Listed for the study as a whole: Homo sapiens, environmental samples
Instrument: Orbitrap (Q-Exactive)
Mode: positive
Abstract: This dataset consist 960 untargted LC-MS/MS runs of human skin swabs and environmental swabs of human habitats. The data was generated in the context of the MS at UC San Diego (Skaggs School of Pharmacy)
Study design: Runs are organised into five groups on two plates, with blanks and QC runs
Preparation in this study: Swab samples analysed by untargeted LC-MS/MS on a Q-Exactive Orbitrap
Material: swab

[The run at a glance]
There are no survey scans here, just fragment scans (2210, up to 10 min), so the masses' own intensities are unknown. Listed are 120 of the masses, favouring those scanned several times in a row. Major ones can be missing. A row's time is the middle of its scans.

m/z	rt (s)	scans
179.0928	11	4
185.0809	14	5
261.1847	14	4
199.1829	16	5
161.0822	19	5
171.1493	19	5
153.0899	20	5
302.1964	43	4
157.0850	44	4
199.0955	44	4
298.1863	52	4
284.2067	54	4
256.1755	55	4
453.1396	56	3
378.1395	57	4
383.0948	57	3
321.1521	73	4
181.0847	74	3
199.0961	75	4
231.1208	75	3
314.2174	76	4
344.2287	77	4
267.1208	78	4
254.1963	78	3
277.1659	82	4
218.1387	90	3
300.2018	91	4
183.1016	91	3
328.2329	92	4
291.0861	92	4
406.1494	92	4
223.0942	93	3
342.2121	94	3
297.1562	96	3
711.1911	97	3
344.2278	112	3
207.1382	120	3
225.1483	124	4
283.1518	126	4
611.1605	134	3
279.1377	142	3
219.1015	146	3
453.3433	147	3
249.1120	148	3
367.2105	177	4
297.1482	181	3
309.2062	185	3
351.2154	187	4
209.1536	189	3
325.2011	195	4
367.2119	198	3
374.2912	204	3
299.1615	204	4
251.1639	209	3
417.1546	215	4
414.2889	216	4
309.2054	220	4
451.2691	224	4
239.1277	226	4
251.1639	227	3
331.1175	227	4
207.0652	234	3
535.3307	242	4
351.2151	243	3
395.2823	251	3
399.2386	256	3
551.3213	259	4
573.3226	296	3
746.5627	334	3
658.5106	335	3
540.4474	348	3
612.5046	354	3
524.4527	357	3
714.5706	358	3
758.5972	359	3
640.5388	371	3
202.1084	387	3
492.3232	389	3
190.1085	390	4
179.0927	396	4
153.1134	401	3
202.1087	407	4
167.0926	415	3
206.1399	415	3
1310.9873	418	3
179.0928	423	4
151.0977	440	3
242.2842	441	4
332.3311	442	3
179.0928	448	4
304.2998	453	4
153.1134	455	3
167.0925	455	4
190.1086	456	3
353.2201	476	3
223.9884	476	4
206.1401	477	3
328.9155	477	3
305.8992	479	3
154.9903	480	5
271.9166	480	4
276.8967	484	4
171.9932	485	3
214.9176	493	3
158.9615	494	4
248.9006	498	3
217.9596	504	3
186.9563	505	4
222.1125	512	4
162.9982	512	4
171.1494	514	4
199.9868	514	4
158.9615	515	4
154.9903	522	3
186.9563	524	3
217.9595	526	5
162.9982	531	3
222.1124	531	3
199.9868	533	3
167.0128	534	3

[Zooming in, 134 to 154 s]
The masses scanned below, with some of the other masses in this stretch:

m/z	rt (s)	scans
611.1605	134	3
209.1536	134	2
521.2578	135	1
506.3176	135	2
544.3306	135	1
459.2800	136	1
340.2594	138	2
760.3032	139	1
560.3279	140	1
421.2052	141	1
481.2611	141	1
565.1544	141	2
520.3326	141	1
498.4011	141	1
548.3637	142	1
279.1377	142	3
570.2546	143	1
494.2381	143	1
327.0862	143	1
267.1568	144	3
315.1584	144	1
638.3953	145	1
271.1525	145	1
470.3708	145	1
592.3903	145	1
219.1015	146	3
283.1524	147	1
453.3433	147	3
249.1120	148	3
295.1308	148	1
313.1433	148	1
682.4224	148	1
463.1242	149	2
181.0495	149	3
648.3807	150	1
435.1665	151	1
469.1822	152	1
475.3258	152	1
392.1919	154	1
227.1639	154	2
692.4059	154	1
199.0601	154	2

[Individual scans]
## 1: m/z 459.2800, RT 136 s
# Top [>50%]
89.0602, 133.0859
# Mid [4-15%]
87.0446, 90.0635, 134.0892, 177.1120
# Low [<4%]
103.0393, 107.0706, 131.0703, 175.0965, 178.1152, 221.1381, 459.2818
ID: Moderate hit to decaethylene glycol, OCCOCCOCCOCCOCCOCCOCCOCCOCCOCCO; C20H42O11 as [M+H]+. The formula is firmer than the structure.
Fragment ions: 87.0446 = C4H7O2+; 89.0602 = C4H9O2+; 107.0706 = C4H11O3+; 131.0703 = C6H11O3+; 133.0859 = C6H13O3+; 175.0965 = C8H15O4+; 177.1120 = C8H17O4+; 221.1381 = C10H21O5+; 459.2818 = C20H43O11+ precursor

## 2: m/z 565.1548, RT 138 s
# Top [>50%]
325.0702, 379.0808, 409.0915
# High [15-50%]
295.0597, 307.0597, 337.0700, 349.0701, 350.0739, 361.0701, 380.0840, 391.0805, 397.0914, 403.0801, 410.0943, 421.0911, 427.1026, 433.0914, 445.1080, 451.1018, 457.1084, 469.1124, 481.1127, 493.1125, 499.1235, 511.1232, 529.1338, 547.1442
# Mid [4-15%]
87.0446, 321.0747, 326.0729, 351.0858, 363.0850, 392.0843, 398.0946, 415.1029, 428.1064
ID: [M+H]+, C26H28O14, O=c1cc(-c2ccc(O)cc2)oc2c(C3OC(CO)C(O)C(O)C3O)c(O)c(C3OCC(O)C(O)C3O)c(O)c12, Isoschaftoside [level 2].
Fragment ions: 295.0597 = C17H11O5+; 307.0597 = C18H11O5+; 321.0747 = C19H13O5+; 325.0702 = C18H13O6+; 337.0700 = C19H13O6+; 351.0858 = C20H15O6+; 397.0914 = C21H17O8+; 403.0801 = C23H15O7+; 421.0911 = C23H17O8+; 427.1026 = C22H19O9+; 433.0914 = C24H17O8+; 451.1018 = C24H19O9+; 469.1124 = C24H21O10+; 481.1127 = C25H21O10+; 493.1125 = C26H21O10+; 499.1235 = C25H23O11+; 511.1232 = C26H23O11+ (3 H2O lost); 529.1338 = C26H25O12+ (2 H2O lost); 547.1442 = C26H27O13+ (H2O lost)

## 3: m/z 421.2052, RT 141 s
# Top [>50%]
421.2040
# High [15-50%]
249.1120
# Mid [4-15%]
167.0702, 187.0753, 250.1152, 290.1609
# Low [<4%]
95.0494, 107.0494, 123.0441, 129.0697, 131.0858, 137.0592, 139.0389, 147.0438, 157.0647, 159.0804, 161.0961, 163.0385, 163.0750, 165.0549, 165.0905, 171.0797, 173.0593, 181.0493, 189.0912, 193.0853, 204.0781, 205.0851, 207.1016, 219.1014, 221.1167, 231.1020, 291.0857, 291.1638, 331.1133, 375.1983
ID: Best ion formula, uncertain: C17H34NaO10+. This ion alone may not settle the call. Estimated probability 0.50.
Fragment ions: 123.0441 = C7H7O2+; 139.0389 = C7H7O3+; 159.0804 = C11H11O+; 161.0961 = C11H13O+; 167.0702 = C9H11O3+; 187.0753 = C12H11O2+; 189.0912 = C12H13O2+; 249.1120 = C14H17O4+; 375.1983 = C16H32NaO8+ (CH2O2 lost); 421.2040 = C17H34NaO10+ precursor

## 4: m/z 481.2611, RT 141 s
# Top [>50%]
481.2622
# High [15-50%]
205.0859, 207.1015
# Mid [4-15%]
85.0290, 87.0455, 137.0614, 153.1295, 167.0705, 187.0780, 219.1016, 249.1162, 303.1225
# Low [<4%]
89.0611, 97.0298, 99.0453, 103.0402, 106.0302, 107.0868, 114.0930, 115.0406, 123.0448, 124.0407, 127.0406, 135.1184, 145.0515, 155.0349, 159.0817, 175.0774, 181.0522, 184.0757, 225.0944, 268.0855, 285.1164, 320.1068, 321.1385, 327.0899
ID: Comes out with scan 1, and together they fit one molecule, C20H42O11, as [M+H]+ there and [M+Na]+ here. The ion is then C20H42NaO11+.

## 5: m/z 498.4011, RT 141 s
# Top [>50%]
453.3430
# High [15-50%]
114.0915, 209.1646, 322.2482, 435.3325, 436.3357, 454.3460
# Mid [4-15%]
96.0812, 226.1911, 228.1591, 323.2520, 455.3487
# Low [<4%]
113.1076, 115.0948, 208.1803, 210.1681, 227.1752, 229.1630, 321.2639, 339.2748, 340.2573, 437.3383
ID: Neutral losses: C2H7N to 453.3430. Low-mass fragments fit 114.0915 C6H12NO+, 96.0812 C6H10N+.

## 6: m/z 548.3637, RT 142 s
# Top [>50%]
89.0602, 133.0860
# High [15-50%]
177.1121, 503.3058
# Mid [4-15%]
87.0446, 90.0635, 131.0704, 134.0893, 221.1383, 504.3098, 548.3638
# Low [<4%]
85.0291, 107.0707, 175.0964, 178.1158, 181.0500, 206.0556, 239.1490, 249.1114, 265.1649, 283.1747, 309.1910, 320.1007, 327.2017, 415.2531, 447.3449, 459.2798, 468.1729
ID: Ion C24H54NO12+, likely [M+NH4]+ of C24H50O12; structure open. Estimated probability 0.93.
Fragment ions: 87.0446 = C4H7O2+; 89.0602 = C4H9O2+; 131.0704 = C6H11O3+; 133.0860 = C6H13O3+; 177.1121 = C8H17O4+; 221.1383 = C10H21O5+; 503.3058 = C22H47O12+ (C2H7N lost); 548.3638 = C24H54NO12+ precursor
Structure candidates for C24H50O12 [M+NH4]+, most likely first: CCOCCOCCOCCOCCOCCOCCOCCOCCOCCOCCOCCO (in silico): 0.13; not listed: 0.87

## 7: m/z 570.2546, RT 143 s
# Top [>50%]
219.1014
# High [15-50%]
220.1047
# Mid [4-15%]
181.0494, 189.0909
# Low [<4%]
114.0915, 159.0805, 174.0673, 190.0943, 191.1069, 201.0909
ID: Tentatively 5'-Methoxyisolariciresinol 3alpha-O-beta-glucopyranoside, COc1cc2c(cc1O)C(c1cc(OC)c(O)c(OC)c1)C(COC1OC(CO)C(O)C(O)C1O)C(CO)C2 or a related isomer (C27H36O12, [M+NH4]+). Estimated probability 0.53.
Fragment ions: 181.0494 = C9H9O4+; 189.0909 = C12H13O2+; 219.1014 = C13H15O3+
Structure candidates for C27H36O12 [M+NH4]+, most likely first: 5'-Methoxyisolariciresinol 3alpha-O-beta-glucopyranoside, COc1cc2c(cc1O)C(c1cc(OC)c(O)c(OC)c1)C(COC1OC(CO)C(O)C(O)C1O)C(CO)C2: 0.18; Lyoniside, COc1cc(C2c3c(cc(OC)c(O)c3OC)CC(CO)C2COC2OCC(O)C(O)C2O)cc(OC)c1O: 0.13; not listed: 0.69

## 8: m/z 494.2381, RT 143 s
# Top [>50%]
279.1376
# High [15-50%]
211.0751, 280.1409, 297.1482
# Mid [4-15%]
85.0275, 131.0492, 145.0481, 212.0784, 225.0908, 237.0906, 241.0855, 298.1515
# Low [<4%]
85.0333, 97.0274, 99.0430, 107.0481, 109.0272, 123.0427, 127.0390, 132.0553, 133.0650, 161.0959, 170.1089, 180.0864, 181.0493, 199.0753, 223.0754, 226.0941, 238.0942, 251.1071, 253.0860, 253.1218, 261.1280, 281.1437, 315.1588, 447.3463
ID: Ion C25H36NO9+, likely [M+NH4]+ of C25H32O9; structure open.

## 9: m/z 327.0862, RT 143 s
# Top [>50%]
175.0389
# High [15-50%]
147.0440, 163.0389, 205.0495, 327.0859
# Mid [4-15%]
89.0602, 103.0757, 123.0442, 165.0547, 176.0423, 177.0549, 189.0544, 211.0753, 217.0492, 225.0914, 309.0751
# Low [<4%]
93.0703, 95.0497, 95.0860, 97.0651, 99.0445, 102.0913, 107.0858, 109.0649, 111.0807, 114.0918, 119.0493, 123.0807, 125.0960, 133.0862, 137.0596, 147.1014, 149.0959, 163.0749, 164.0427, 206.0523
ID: Ion formula C18H15O6+; adduct and structure open. Estimated probability 1.00.
Fragment ions: 123.0442 = C7H7O2+; 147.0440 = C9H7O2+; 163.0389 = C9H7O3+; 165.0547 = C9H9O3+; 175.0389 = C10H7O3+; 177.0549 = C10H9O3+; 189.0544 = C11H9O3+; 205.0495 = C11H9O4+; 211.0753 = C14H11O2+; 217.0492 = C12H9O4+; 225.0914 = C15H13O2+; 309.0751 = C18H13O5+ (H2O lost); 327.0859 = C18H15O6+ precursor

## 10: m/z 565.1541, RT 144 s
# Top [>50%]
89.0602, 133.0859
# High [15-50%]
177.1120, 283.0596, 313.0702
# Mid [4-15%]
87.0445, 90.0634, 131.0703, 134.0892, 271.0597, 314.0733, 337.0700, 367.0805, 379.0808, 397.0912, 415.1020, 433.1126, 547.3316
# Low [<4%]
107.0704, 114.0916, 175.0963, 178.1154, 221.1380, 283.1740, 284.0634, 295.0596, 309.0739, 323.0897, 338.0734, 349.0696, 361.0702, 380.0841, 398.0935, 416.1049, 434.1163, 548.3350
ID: Tentatively O=c1cc(-c2ccc(O)cc2)oc2cc(O)c(C3OC(CO)C(O)C(O)C3OC3COC(O)C(O)C3O)c(O)c12 or a related isomer (C26H28O14, [M+H]+). Estimated probability 0.50.
Fragment ions: 87.0445 = C4H7O2+; 89.0602 = C4H9O2+; 131.0703 = C6H11O3+; 133.0859 = C6H13O3+; 177.1120 = C8H17O4+; 271.0597 = C15H11O5+; 283.0596 = C16H11O5+; 313.0702 = C17H13O6+; 337.0700 = C19H13O6+; 367.0805 = C20H15O7+; 397.0912 = C21H17O8+; 415.1020 = C21H19O9+; 433.1126 = C21H21O10+

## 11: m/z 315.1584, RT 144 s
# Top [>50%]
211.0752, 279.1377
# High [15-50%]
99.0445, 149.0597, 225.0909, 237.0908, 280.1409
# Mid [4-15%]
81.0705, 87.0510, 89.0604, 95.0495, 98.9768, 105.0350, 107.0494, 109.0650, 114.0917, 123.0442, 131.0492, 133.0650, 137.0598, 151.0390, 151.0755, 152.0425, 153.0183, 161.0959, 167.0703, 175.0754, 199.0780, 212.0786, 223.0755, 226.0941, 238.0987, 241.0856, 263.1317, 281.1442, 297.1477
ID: Ion formula C19H23O4+; adduct and structure open. Estimated probability 1.00.
Fragment ions: 81.0705 = C6H9+; 95.0495 = C6H7O+; 99.0445 = C5H7O2+; 107.0494 = C7H7O+; 109.0650 = C7H9O+; 123.0442 = C7H7O2+; 131.0492 = C9H7O+; 133.0650 = C9H9O+; 137.0598 = C8H9O2+; 149.0597 = C9H9O2+; 151.0390 = C8H7O3+; 151.0755 = C9H11O2+; 153.0183 = C7H5O4+; 161.0959 = C11H13O+; 167.0703 = C9H11O3+; 175.0754 = C11H11O2+; 211.0752 = C14H11O2+; 225.0909 = C15H13O2+ (C4H10O2 lost); 237.0908 = C16H13O2+; 241.0856 = C15H13O3+ (C4H10O lost); 279.1377 = C19H19O2+ (2 H2O lost); 297.1477 = C19H21O3+ (H2O lost)

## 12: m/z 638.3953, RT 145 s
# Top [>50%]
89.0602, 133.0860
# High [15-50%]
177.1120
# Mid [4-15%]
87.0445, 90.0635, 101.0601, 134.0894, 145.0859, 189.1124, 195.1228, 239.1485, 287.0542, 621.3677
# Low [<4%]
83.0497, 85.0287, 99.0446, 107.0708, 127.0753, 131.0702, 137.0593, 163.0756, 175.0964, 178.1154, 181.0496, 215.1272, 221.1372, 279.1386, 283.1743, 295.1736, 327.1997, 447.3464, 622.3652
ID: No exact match. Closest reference: HO-PEG13-OH, OCCOCCOCCOCCOCCOCCOCCOCCOCCOCCOCCOCCOCCO ([M+NH4]+ 608.3852), shifted by +30.0106 (+CH2O). Formula C27H56O15, [M+NH4]+. The formula is firmer than the structure.
Fragment ions: 87.0445 = C4H7O2+; 89.0602 = C4H9O2+; 133.0860 = C6H13O3+; 177.1120 = C8H17O4+; 622.3652 = C26H56NO15+ (CH4 lost)

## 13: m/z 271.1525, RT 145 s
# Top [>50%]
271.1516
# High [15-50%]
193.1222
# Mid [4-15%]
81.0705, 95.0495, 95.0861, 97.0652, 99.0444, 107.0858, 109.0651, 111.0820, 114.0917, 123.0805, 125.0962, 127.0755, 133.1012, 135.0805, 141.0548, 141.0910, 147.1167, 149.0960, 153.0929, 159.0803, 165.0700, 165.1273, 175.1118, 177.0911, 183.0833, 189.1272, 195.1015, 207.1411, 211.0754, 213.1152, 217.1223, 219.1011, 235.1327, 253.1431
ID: Tentative formulas, best first: C8H24N4O4P+, score 0.53. The first would be C8H23N4O4P as [M+H]+. Assuming C8H24N4O4P+: assigned ions: 253.1431 C8H22N4O3P+, 114.0917 C6H12NO+, 97.0652 C6H9O+, 95.0495 C6H7O+, 81.0705 C6H9+. Neutral losses: H2O to 253.1431, 2 H2O to 235.1327.

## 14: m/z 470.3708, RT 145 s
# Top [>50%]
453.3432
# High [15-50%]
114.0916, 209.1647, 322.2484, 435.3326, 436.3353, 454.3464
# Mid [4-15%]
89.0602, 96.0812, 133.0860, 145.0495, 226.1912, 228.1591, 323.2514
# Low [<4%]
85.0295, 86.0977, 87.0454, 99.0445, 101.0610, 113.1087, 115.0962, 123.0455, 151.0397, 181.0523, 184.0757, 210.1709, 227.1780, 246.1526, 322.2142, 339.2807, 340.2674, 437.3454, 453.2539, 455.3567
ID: [M+NH4]+ of C24H44N4O4; best candidate, uncertain: O=C1CCCCCNC(=O)CCCCCNC(=O)CCCCCNC(=O)CCCCCN1. Estimated probability 0.59.
Fragment ions: 96.0812 = C6H10N+; 114.0916 = C6H12NO+; 145.0495 = C6H9O4+; 209.1647 = C12H21N2O+; 226.1912 = C12H24N3O+; 228.1591 = C12H22NO3+; 322.2484 = C18H32N3O2+; 435.3326 = C24H43N4O3+ (H2O + NH3 lost); 453.3432 = C24H45N4O4+ (NH3 lost)
Structure candidates for C24H44N4O4 [M+NH4]+, most likely first: O=C1CCCCCNC(=O)CCCCCNC(=O)CCCCCNC(=O)CCCCCN1: 0.59; not listed: 0.41

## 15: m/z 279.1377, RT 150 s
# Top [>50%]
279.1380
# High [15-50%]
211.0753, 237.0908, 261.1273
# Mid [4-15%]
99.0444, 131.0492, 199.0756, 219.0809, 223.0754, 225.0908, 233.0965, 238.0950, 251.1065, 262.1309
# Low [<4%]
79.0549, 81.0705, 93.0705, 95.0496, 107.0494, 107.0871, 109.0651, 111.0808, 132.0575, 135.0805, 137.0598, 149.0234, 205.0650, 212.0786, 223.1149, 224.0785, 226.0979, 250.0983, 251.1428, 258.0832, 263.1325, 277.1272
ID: Ion formula C19H19O2+; adduct and structure open. Estimated probability 1.00.
Fragment ions: 79.0549 = C6H7+; 81.0705 = C6H9+; 93.0705 = C7H9+; 95.0496 = C6H7O+; 99.0444 = C5H7O2+; 107.0494 = C7H7O+; 109.0651 = C7H9O+; 111.0808 = C7H11O+; 131.0492 = C9H7O+; 135.0805 = C9H11O+; 137.0598 = C8H9O2+; 199.0756 = C13H11O2+ (C6H8 lost); 205.0650 = C15H9O+ (C4H10O lost); 211.0753 = C14H11O2+ (C5H8 lost); 219.0809 = C16H11O+ (C3H8O lost); 223.0754 = C15H11O2+ (C4H8 lost); 225.0908 = C15H13O2+ (C4H6 lost); 233.0965 = C17H13O+ (C2H6O lost); 237.0908 = C16H13O2+ (C3H6 lost); 251.1065 = C17H15O2+ (C2H4 lost); 251.1428 = C18H19O+ (CO lost); 261.1273 = C19H17O+ (H2O lost); 279.1380 = C19H19O2+ precursor

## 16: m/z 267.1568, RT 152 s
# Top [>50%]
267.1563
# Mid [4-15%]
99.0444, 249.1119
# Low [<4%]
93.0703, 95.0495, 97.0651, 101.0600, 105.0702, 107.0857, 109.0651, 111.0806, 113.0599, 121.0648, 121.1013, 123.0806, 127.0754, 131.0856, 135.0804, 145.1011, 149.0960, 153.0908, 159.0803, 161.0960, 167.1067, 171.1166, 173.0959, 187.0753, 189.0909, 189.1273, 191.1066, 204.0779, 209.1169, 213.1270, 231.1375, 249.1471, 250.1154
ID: Ion formula C13H24NaO4+; adduct and structure open. This ion alone may not settle the call.

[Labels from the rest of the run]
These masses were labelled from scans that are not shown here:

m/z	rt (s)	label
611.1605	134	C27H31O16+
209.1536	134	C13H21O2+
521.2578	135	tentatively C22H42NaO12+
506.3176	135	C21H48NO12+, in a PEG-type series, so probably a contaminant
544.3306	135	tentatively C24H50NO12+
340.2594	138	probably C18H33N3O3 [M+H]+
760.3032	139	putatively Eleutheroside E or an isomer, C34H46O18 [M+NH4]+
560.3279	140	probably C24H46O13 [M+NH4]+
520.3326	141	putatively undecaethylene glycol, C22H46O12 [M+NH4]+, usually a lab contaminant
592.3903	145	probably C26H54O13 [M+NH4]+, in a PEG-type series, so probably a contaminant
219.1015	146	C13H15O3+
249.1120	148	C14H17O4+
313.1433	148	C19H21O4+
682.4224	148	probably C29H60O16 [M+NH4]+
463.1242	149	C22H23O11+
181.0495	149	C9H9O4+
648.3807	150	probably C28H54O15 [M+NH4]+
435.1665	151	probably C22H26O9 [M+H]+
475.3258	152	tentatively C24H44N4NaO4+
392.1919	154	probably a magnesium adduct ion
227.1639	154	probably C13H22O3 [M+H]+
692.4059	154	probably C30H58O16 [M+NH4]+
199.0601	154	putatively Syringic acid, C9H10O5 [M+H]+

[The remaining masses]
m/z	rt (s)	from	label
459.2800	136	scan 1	tentatively decaethylene glycol or an isomer, C20H42O11 [M+H]+, usually a lab contaminant
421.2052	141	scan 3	tentatively C17H34NaO10+
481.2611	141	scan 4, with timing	probably [M+Na]+ of the molecule that gives 459.2800 (tentatively decaethylene glycol or an isomer), usually a lab contaminant
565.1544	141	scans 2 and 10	putatively Isoschaftoside, C26H28O14 [M+H]+
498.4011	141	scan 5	unknown
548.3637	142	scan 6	probably C24H50O12 [M+NH4]+, in a PEG-type series, so probably a contaminant
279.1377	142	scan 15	C19H19O2+
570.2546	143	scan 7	tentatively 5'-Methoxyisolariciresinol 3alpha-O-beta-glucopyranoside or an isomer, C27H36O12 [M+NH4]+
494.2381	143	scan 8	probably C25H32O9 [M+NH4]+
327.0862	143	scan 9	C18H15O6+
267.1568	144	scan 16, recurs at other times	probably C13H24NaO4+ (perhaps background, or a peak's tail)
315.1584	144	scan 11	C19H23O4+
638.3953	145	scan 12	probably C27H56O15 [M+NH4]+
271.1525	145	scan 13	unknown
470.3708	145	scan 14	tentatively O=C1CCCCCNC(=O)CCCCCNC(=O)CCCCCNC(=O)CCCCCN1, C24H44N4O4 [M+NH4]+, usually a lab contaminant
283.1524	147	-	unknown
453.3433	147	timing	probably [M+H]+ of the molecule that gives 470.3708 (tentatively O=C1CCCCCNC(=O)CCCCCNC(=O)CCCCCNC(=O)CCCCCN1), usually a lab contaminant
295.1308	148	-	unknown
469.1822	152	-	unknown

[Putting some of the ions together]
- At 136 s, 2 masses probably come from one molecule, tentatively decaethylene glycol or an isomer (C20H42O11), usually a lab contaminant: 459.2800 [M+H]+ and 481.2611 [M+Na]+.
- At 145 s, 2 masses probably come from one molecule, tentatively O=C1CCCCCNC(=O)CCCCCNC(=O)CCCCCNC(=O)CCCCCN1 (C24H44N4O4), usually a lab contaminant: 470.3708 [M+NH4]+ and 453.3433 [M+H]+.